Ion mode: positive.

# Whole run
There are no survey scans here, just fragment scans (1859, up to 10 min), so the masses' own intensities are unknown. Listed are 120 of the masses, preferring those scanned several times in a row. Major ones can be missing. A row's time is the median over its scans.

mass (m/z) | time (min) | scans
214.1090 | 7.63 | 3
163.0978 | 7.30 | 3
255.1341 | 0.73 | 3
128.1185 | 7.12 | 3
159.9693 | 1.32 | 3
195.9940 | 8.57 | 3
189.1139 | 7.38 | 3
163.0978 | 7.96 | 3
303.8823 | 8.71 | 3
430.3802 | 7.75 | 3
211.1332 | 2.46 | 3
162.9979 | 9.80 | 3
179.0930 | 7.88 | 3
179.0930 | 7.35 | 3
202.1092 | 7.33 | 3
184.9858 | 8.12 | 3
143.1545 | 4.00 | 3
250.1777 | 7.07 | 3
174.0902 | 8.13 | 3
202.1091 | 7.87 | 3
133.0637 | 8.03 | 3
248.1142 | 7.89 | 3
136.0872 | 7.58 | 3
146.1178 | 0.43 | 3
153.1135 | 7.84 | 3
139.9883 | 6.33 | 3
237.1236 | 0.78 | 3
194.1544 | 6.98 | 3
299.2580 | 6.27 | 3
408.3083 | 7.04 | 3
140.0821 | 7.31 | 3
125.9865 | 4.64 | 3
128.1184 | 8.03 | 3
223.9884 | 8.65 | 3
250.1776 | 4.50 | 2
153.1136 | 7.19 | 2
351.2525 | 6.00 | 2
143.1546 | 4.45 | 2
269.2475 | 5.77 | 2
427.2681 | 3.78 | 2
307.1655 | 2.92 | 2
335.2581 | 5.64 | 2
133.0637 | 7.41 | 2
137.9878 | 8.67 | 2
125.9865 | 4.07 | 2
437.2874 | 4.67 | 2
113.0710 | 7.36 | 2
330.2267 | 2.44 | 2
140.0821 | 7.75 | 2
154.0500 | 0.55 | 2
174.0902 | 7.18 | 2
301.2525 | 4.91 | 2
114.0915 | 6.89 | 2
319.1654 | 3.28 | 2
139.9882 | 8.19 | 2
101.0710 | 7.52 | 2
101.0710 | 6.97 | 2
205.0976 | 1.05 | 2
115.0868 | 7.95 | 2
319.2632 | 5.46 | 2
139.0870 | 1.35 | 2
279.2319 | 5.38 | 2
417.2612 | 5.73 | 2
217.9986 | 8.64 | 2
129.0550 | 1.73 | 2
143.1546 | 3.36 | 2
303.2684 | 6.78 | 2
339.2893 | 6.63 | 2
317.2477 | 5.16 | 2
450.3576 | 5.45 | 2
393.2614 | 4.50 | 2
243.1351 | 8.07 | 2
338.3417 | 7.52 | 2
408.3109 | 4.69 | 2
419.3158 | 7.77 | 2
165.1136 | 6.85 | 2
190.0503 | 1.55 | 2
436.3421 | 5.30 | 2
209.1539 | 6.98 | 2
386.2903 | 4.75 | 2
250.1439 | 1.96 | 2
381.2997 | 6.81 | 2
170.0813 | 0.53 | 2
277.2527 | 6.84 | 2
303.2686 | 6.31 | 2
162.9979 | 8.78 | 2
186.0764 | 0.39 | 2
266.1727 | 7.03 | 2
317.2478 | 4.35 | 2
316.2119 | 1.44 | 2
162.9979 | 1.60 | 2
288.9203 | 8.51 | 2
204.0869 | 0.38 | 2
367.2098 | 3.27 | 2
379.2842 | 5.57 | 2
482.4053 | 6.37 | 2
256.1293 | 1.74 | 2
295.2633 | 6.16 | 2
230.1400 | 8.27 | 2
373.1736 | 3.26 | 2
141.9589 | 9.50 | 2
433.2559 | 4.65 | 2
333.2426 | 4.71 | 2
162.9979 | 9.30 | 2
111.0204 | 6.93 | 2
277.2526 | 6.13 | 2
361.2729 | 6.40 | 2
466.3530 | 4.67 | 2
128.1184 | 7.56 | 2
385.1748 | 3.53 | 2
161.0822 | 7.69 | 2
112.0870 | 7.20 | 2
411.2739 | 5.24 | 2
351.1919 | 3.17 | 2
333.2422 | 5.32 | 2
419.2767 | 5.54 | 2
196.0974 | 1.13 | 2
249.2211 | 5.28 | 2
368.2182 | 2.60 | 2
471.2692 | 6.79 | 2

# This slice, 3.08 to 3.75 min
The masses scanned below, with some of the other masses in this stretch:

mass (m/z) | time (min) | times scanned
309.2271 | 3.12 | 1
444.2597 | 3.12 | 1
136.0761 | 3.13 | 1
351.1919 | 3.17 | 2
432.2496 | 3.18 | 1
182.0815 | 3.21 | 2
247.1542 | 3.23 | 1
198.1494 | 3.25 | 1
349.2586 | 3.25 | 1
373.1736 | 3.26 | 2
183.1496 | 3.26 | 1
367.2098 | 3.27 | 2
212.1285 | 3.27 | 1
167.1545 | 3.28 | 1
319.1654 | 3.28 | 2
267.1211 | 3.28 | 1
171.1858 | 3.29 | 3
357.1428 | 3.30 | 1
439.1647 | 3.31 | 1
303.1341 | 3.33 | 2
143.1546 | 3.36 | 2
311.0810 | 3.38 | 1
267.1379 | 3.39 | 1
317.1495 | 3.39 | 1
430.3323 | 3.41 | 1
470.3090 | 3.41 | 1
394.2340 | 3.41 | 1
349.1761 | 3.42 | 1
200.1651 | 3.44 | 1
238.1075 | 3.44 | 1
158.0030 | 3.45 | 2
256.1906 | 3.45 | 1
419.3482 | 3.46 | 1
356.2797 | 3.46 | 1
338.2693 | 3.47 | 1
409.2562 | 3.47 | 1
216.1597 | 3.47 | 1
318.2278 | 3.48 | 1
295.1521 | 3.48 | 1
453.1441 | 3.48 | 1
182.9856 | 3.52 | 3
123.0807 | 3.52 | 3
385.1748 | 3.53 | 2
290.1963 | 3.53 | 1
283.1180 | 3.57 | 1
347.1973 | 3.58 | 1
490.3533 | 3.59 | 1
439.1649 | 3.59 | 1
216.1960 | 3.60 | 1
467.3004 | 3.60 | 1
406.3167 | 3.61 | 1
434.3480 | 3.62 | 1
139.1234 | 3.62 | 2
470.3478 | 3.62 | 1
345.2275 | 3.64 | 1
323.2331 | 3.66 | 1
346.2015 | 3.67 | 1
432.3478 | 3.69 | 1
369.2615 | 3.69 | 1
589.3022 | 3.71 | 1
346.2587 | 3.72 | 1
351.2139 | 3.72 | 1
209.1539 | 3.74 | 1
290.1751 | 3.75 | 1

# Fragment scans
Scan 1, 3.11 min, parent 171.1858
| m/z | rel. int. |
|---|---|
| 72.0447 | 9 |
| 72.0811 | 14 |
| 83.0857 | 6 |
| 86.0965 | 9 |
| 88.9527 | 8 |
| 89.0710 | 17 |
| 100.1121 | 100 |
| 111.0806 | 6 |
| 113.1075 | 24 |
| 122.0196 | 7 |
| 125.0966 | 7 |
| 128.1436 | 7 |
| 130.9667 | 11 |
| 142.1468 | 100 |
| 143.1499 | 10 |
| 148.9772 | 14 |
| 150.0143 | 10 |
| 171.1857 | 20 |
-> C10H23N2+; most likely C10H22N2 as [M+H]+. No structure assigned.
Ranked candidates for C10H22N2 [M+H]+:
  N,N,N',N'-tetraethylethene-1,2-diamine, CCN(C=CN(CC)CC)CC (0.15)
  not listed (0.85)
Annotated peaks:
  72.0811: C4H10N+
  83.0857: C6H11+
  86.0965: C5H12N+
  100.1121: C6H14N+
  113.1075: C6H13N2+
  128.1436: C8H18N+
  171.1857: C10H23N2+ precursor

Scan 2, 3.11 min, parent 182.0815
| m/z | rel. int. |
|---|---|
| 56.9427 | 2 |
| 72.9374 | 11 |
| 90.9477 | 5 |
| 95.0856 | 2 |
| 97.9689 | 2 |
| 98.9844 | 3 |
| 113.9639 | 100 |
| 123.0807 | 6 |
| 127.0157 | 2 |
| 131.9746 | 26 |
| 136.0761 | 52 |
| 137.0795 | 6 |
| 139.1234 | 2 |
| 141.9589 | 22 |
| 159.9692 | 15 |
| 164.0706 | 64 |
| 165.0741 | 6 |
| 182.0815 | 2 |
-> Tentative composition C9H12NO3+. Much of the strong signal is not assigned to this ion.

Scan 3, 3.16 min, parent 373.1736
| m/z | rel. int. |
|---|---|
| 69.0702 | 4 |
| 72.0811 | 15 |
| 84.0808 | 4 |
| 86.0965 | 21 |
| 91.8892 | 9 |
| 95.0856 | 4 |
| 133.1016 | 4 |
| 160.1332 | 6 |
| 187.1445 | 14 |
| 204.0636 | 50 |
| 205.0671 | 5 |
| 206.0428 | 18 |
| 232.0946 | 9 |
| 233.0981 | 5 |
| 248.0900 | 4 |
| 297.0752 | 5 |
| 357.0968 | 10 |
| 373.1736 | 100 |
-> Tentative composition C18H26N2NaO5+. This ion alone may not settle the call.
Annotated peaks:
  69.0702: C5H9+
  72.0811: C4H10N+
  84.0808: C5H10N+
  86.0965: C5H12N+
  95.0856: C7H11+
  133.1016: C10H13+
  160.1332: C8H18NO2+
  187.1445: C9H19N2O2+
  204.0636: C9H11NNaO3+
  206.0428: C8H9NNaO4+
  232.0946: C11H15NNaO3+
  248.0900: C11H15NNaO4+
  373.1736: C18H26N2NaO5+ precursor

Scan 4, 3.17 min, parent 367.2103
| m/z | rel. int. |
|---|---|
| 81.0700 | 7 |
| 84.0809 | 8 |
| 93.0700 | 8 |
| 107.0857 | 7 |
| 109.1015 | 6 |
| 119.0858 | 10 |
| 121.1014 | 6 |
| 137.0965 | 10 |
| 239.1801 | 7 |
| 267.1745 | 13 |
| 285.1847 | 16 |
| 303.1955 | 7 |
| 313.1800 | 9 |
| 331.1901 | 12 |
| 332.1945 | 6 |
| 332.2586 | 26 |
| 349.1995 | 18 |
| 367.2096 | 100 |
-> Neutral losses: H2O to 349.1995, 2 H2O to 331.1901, 3 H2O to 313.1800, CH2O2 + H2O to 303.1955. Small ions: 137.0965 C9H13O+, 121.1014 C9H13+, 119.0858 C9H11+, 109.1015 C8H13+, 107.0857 C8H11+, 93.0700 C7H9+, 84.0809 C5H10N+, 81.0700 C6H9+. Formula: undetermined. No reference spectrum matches.

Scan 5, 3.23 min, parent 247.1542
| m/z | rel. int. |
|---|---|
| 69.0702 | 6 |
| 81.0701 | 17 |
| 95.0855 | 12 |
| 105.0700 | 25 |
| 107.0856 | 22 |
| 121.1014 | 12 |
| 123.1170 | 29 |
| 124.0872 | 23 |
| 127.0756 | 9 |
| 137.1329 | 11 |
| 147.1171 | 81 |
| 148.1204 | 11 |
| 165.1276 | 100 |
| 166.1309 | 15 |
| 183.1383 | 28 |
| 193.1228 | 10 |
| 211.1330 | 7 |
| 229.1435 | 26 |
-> C12H23O5+; most likely C12H22O5 as [M+H]+. No structure assigned.
Ranked candidates for C12H22O5 [M+H]+:
  3-hydroxydodecanedioic acid, O=C(O)CCCCCCCCC(O)CC(=O)O (0.10)
  5-hydroxydodecanedioic acid, O=C(O)CCCCCCC(O)CCCC(=O)O (0.04)
  2-hydroxydodecanedioic acid, O=C(O)CCCCCCCCCC(O)C(=O)O (0.04)
  not listed (0.82)
Annotated peaks:
  69.0702: C5H9+
  81.0701: C6H9+
  95.0855: C7H11+
  105.0700: C8H9+
  107.0856: C8H11+
  121.1014: C9H13+
  123.1170: C9H15+
  127.0756: C7H11O2+
  137.1329: C10H17+
  147.1171: C11H15+
  165.1276: C11H17O+
  183.1383: C11H19O2+
  193.1228: C12H17O2+
  211.1330: C12H19O3+
  229.1435: C12H21O4+

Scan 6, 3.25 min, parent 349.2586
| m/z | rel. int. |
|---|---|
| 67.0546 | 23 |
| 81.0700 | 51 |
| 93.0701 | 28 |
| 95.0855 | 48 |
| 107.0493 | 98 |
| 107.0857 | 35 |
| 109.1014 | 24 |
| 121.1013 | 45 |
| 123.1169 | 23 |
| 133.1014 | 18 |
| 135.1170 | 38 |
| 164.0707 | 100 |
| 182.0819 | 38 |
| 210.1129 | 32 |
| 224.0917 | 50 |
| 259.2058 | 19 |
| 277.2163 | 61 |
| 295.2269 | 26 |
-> C18H37O6+; most likely C18H36O6 as [M+H]+. No structure assigned.
Annotated peaks:
  67.0546: C5H7+
  81.0700: C6H9+
  93.0701: C7H9+
  95.0855: C7H11+
  107.0493: C7H7O+
  107.0857: C8H11+
  109.1014: C8H13+
  121.1013: C9H13+
  123.1169: C9H15+
  133.1014: C10H13+
  135.1170: C10H15+
  259.2058: C18H27O+
  277.2163: C18H29O2+
  295.2269: C18H31O3+

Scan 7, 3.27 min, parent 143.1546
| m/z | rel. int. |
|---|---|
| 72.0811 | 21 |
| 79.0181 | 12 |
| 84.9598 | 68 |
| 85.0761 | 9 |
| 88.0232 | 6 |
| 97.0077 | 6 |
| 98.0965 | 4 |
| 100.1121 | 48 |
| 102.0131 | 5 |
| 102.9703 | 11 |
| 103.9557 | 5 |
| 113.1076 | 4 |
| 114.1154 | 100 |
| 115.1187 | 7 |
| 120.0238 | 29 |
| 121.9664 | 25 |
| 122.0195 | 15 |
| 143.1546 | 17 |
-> C8H19N2+; most likely C8H18N2 as [M+H]+. No structure assigned.
Annotated peaks:
  72.0811: C4H10N+
  85.0761: C4H9N2+
  98.0965: C6H12N+
  100.1121: C6H14N+
  113.1076: C6H13N2+
  143.1546: C8H19N2+ precursor

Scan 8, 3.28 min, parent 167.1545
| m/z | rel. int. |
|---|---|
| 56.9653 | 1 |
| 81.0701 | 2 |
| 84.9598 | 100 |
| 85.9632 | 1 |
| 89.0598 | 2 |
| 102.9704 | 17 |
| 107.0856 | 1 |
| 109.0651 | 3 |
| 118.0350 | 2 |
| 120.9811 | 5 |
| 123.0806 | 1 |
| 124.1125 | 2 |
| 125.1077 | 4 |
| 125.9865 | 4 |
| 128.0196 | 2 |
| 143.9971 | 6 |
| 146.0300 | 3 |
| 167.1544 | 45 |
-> Tentative composition C10H19N2+. The call may need more than this one scan. Much of the strong signal is not assigned to this ion.

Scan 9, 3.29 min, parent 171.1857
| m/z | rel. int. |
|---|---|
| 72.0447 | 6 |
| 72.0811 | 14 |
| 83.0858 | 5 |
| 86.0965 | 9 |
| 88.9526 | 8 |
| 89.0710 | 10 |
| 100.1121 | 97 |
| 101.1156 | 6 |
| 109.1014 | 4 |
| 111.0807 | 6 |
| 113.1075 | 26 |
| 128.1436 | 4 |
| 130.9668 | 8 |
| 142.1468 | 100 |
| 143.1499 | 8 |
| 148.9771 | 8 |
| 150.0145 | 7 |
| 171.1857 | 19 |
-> C10H23N2+; most likely C10H22N2 as [M+H]+. No structure assigned.
Ranked candidates for C10H22N2 [M+H]+:
  N,N,N',N'-tetraethylethene-1,2-diamine, CCN(C=CN(CC)CC)CC (0.15)
  not listed (0.85)
Annotated peaks:
  72.0811: C4H10N+
  83.0858: C6H11+
  86.0965: C5H12N+
  100.1121: C6H14N+
  113.1075: C6H13N2+
  128.1436: C8H18N+
  171.1857: C10H23N2+ precursor

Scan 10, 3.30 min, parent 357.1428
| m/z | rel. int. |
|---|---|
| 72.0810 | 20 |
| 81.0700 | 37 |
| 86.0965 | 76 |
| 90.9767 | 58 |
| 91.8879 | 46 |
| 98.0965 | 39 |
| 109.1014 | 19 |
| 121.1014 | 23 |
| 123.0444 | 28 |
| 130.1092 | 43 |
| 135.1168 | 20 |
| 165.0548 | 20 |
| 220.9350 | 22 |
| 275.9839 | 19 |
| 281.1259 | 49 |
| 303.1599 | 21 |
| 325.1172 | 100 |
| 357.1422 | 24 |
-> C17H22N2NaO5+; most likely C17H22N2O5 as [M+Na]+. No structure assigned. This ion alone may not settle the call.
Annotated peaks:
  72.0810: C4H10N+
  81.0700: C6H9+
  86.0965: C5H12N+
  98.0965: C6H12N+
  109.1014: C8H13+
  121.1014: C9H13+
  123.0444: C7H7O2+
  135.1168: C10H15+
  165.0548: C9H9O3+
  281.1259: C15H18N2NaO2+
  325.1172: C16H18N2NaO4+
  357.1422: C17H22N2NaO5+ precursor

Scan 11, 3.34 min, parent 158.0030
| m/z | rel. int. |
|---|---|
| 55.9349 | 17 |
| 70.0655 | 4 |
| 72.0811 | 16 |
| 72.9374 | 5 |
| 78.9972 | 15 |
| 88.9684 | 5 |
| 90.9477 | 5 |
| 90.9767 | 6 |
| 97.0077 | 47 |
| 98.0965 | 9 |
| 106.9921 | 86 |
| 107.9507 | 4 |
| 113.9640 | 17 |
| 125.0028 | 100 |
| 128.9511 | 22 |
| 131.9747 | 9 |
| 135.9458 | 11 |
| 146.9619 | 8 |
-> Formula: undetermined. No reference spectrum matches.

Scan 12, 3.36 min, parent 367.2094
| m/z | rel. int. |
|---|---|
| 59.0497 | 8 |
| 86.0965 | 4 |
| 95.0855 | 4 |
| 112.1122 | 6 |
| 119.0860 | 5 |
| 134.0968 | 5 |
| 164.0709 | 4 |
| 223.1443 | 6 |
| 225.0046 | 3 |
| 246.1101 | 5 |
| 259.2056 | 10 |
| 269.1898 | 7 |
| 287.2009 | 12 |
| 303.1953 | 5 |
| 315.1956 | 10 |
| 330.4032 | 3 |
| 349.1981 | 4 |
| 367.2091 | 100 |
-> Neutral losses: H2O to 349.1981. Small ions: 134.0968 C9H12N+, 119.0860 C9H11+, 112.1122 C7H14N+, 95.0855 C7H11+, 86.0965 C5H12N+, 59.0497 C3H7O+. Formula: undetermined. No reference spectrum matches.

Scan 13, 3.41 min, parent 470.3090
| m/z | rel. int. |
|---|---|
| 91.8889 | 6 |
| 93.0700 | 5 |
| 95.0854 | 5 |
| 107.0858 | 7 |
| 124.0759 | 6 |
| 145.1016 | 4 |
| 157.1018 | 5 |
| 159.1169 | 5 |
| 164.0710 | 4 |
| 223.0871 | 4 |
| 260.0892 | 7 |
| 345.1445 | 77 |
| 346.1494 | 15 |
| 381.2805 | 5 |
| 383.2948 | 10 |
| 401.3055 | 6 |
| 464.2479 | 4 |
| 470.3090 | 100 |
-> Small ions: 159.1169 C12H15+, 157.1018 C12H13+, 145.1016 C11H13+, 124.0759 C7H10NO+, 107.0858 C8H11+, 95.0854 C7H11+, 93.0700 C7H9+. Formula: undetermined. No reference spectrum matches.

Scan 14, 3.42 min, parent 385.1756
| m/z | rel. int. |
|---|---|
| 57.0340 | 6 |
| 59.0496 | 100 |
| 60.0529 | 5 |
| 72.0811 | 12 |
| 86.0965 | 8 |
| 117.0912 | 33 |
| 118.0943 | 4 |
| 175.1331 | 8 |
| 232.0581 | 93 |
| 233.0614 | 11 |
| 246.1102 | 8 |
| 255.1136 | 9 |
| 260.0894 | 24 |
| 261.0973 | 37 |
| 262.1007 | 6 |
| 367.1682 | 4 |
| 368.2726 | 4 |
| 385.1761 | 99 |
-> Small ions: 117.0912 C6H13O2+, 86.0965 C5H12N+, 72.0811 C4H10N+, 59.0496 C3H7O+, 57.0340 C3H5O+. Formula: undetermined. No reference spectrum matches.

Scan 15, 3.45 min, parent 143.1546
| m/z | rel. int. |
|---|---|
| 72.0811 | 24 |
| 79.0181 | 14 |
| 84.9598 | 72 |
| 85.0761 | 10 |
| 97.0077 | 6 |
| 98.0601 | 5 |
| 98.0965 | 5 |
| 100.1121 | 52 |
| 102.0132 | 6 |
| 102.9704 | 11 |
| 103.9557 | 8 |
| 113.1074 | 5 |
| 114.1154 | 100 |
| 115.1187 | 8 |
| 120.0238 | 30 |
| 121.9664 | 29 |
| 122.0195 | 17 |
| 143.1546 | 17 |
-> C8H19N2+; most likely C8H18N2 as [M+H]+. No structure assigned.
Annotated peaks:
  72.0811: C4H10N+
  85.0761: C4H9N2+
  98.0965: C6H12N+
  100.1121: C6H14N+
  113.1074: C6H13N2+
  143.1546: C8H19N2+ precursor

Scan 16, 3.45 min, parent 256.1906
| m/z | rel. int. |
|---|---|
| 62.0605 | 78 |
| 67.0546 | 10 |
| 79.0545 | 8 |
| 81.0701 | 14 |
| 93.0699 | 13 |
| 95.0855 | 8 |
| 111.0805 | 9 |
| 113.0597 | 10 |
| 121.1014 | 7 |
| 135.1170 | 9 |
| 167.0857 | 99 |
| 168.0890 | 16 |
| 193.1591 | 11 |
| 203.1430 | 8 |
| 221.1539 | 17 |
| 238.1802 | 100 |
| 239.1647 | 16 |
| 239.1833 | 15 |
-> Tentatively the lipid NAE 12:2;O (C14H25NO3, [M+H]+).
Annotated peaks:
  62.0605: C2H8NO+
  67.0546: C5H7+
  79.0545: C6H7+
  81.0701: C6H9+
  93.0699: C7H9+
  95.0855: C7H11+
  111.0805: C7H11O+
  113.0597: C6H9O2+
  121.1014: C9H13+
  135.1170: C10H15+
  193.1591: C13H21O+
  203.1430: C14H19O+
  221.1539: C14H21O2+
  238.1802: C14H24NO2+
  239.1647: C14H23O3+

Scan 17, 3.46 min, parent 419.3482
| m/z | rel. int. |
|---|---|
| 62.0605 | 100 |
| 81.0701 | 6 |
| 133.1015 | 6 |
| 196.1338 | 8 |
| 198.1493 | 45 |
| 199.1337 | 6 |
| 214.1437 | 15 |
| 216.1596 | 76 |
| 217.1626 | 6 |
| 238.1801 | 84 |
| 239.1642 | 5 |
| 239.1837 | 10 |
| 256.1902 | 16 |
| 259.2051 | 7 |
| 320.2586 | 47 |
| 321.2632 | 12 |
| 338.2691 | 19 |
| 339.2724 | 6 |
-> Tentative composition C22H47N2O5+. This ion alone may not settle the call.
Annotated peaks:
  62.0605: C2H8NO+
  81.0701: C6H9+
  133.1015: C10H13+
  196.1338: C11H18NO2+
  198.1493: C11H20NO2+
  199.1337: C11H19O3+
  214.1437: C11H20NO3+
  216.1596: C11H22NO3+
  320.2586: C20H34NO2+
  338.2691: C20H36NO3+

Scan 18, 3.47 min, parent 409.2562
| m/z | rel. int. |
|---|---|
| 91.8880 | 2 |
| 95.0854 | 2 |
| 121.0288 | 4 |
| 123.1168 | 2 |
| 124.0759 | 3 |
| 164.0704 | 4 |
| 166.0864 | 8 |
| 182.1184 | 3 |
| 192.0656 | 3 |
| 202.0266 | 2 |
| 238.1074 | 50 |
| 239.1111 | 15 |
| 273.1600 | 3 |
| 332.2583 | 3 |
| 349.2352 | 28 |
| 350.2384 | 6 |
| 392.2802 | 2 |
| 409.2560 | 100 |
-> Tentative composition C21H38NaO6+. A better scan would help confirm this.

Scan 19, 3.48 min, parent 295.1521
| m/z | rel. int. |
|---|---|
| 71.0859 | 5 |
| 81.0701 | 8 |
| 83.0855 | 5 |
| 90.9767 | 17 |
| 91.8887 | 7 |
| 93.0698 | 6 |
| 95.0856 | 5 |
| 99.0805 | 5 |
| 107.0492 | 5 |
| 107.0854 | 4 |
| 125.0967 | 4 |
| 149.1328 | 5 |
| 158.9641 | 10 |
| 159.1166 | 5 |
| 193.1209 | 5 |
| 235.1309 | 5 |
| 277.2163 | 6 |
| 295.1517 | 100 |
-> C14H24NaO5+; most likely C14H24O5 as [M+Na]+. No structure assigned. This ion alone may not settle the call.
Annotated peaks:
  71.0859: C5H11+
  81.0701: C6H9+
  83.0855: C6H11+
  93.0698: C7H9+
  95.0856: C7H11+
  99.0805: C6H11O+
  107.0492: C7H7O+
  107.0854: C8H11+
  125.0967: C8H13O+
  149.1328: C11H17+
  159.1166: C12H15+
  193.1209: C10H18NaO2+
  235.1309: C12H20NaO3+
  295.1517: C14H24NaO5+ precursor

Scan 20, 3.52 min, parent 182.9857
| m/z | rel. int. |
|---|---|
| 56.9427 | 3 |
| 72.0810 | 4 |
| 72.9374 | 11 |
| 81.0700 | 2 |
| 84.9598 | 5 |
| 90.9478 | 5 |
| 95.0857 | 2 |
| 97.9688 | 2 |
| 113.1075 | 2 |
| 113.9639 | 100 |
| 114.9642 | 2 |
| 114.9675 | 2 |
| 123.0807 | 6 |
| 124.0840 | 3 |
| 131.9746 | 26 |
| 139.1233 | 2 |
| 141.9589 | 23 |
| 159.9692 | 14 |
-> Likely inorganic or metal-containing ion.

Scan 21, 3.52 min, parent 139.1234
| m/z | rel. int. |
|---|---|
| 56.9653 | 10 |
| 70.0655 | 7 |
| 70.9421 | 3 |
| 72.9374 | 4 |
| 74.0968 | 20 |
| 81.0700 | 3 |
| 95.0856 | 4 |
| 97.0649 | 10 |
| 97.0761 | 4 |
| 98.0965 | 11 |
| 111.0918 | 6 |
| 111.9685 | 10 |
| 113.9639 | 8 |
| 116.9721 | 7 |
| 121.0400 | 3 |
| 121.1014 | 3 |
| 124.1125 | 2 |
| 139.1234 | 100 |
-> Tentative composition C8H15N2+. The call may need more than this one scan.

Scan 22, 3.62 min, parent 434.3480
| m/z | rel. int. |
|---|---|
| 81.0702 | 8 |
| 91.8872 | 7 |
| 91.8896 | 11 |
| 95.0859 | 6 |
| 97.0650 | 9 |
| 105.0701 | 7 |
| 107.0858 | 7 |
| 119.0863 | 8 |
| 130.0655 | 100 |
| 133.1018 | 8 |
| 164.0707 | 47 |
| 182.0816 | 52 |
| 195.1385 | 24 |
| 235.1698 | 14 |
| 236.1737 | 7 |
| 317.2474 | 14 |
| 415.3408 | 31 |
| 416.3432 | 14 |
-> Formula candidates: C23H48NO6+, score 0.71. Under C23H48NO6+: peaks explained: 317.2474 C21H33O2+, 235.1698 C15H23O2+, 195.1385 C12H19O2+, 182.0816 C9H12NO3+, 164.0707 C9H10NO2+, 133.1018 C10H13+, 119.0863 C9H11+, 107.0858 C8H11+, 105.0701 C8H9+, 97.0650 C6H9O+, 95.0859 C7H11+, 81.0702 C6H9+. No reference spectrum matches.

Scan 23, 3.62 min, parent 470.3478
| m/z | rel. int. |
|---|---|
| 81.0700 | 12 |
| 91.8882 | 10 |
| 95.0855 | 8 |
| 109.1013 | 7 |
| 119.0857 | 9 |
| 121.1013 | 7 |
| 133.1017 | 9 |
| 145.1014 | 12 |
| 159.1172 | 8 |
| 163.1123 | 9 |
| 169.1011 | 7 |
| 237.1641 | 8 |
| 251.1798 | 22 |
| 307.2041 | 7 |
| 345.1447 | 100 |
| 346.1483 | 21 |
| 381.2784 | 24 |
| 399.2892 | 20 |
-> C26H48NO6+; most likely C26H44O6 as [M+NH4]+. No structure assigned. Much of the strong signal is not assigned to this ion.

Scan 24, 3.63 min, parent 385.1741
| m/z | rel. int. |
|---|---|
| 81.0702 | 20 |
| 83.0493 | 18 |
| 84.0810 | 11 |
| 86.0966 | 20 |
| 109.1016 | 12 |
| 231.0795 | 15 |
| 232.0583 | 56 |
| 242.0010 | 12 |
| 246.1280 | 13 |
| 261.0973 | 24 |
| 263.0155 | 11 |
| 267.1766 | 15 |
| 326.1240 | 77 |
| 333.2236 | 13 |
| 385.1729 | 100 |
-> C19H26N2NaO5+; most likely C19H26N2O5 as [M+Na]+. No structure assigned. This ion alone may not settle the call.
Annotated peaks:
  81.0702: C6H9+
  83.0493: C5H7O+
  84.0810: C5H10N+
  86.0966: C5H12N+
  109.1016: C8H13+
  232.0583: C10H11NNaO4+
  246.1280: C18H16N+
  261.0973: C12H16NNaO4+•
  326.1240: C16H19N2NaO4+•
  385.1729: C19H26N2NaO5+ precursor

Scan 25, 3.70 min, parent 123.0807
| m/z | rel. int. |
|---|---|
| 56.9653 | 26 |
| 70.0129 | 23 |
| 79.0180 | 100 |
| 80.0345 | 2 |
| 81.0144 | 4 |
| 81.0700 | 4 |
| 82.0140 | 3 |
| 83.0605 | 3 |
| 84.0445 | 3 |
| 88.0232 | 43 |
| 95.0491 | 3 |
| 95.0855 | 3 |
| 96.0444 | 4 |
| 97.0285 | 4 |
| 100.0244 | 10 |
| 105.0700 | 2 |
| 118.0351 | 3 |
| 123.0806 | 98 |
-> C8H11O+; most likely C8H10O as [M+H]+. No structure assigned.

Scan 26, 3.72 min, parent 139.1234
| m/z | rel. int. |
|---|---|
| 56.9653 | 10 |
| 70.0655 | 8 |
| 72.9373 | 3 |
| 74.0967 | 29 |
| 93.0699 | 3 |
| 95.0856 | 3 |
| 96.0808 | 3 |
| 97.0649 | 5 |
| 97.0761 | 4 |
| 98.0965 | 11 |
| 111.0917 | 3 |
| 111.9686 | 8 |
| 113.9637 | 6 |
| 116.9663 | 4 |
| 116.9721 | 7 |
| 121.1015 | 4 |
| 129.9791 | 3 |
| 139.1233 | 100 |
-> Tentative composition C8H15N2+. The call may need more than this one scan.
Annotated peaks:
  70.0655: C4H8N+
  74.0967: C4H12N+
  93.0699: C7H9+
  95.0856: C7H11+
  96.0808: C6H10N+
  97.0761: C5H9N2+
  98.0965: C6H12N+
  111.0917: C6H11N2+
  139.1233: C8H15N2+ precursor

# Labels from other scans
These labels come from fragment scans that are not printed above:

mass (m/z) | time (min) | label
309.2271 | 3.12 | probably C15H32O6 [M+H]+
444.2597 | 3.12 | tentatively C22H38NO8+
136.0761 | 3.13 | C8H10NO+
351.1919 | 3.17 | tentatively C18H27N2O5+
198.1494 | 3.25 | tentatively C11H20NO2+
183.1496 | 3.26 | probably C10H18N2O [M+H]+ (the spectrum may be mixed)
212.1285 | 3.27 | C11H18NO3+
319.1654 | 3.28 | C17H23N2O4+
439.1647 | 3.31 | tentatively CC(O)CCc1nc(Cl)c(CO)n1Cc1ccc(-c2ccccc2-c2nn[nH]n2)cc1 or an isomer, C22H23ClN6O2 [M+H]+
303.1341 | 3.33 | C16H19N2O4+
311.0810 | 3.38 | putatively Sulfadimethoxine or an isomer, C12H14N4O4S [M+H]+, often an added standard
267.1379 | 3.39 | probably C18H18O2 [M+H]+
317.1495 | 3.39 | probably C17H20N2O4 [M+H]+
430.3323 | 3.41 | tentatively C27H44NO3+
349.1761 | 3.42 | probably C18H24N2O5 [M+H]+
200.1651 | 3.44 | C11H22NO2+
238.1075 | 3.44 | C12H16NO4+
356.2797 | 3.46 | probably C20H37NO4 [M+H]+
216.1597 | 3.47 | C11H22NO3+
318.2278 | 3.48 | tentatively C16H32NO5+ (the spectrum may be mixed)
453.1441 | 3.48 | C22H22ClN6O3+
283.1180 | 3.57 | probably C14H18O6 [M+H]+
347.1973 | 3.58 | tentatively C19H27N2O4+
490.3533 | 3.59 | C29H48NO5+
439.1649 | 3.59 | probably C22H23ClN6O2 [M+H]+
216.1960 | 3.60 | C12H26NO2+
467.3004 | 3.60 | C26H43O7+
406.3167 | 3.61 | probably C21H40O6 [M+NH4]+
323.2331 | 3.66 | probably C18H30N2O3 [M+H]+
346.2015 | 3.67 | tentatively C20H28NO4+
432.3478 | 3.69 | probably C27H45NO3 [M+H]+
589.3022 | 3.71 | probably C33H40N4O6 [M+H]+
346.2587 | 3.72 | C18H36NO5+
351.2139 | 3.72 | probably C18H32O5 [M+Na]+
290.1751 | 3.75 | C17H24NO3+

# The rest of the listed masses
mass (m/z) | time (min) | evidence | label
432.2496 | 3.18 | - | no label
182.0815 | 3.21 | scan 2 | tentatively C9H12NO3+ (the spectrum may be mixed)
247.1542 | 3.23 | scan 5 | probably C12H22O5 [M+H]+
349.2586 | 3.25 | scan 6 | probably C18H36O6 [M+H]+
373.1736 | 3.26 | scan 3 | tentatively C18H26N2NaO5+
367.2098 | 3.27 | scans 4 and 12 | no label
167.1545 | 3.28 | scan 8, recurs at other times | tentatively C10H19N2+ (the spectrum may be mixed) (perhaps background, or a peak's tail)
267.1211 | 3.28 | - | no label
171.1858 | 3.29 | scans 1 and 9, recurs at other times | probably C10H22N2 [M+H]+ (perhaps background, or a peak's tail)
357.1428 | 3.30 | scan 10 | probably C17H22N2O5 [M+Na]+
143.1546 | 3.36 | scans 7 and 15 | probably C8H18N2 [M+H]+
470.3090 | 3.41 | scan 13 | no label
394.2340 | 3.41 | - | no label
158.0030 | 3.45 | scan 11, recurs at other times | no label (perhaps background, or a peak's tail)
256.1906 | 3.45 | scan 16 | tentatively NAE 12:2;O, C14H25NO3 [M+H]+
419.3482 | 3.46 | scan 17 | tentatively C22H47N2O5+
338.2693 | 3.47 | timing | probably [M+H-H2O]+ of the molecule that gives 356.2797 (C20H37NO4)
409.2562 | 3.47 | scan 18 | tentatively C21H38NaO6+
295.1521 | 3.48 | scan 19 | probably C14H24O5 [M+Na]+
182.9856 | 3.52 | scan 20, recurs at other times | probably an inorganic or metal-containing ion (perhaps background, or a peak's tail)
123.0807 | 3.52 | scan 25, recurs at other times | probably C8H10O [M+H]+ (perhaps background, or a peak's tail)
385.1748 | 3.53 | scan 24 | probably C19H26N2O5 [M+Na]+
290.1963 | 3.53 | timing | probably [M+NH4]+ of the molecule that gives 295.1521 (C14H24O5)
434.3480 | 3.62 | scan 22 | no label
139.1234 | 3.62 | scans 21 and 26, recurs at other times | tentatively C8H15N2+ (perhaps background, or a peak's tail)
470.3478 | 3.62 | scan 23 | probably C26H44O6 [M+NH4]+ (the spectrum may be mixed)
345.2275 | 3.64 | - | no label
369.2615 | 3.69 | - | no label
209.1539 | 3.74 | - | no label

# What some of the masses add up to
- At 3.46 min, 2 masses probably come from one molecule, C20H37NO4: 356.2797 [M+H]+ and 338.2693 [M+H-H2O]+.
- At 3.48 min, 2 masses probably come from one molecule, C14H24O5: 295.1521 [M+Na]+ and 290.1963 [M+NH4]+.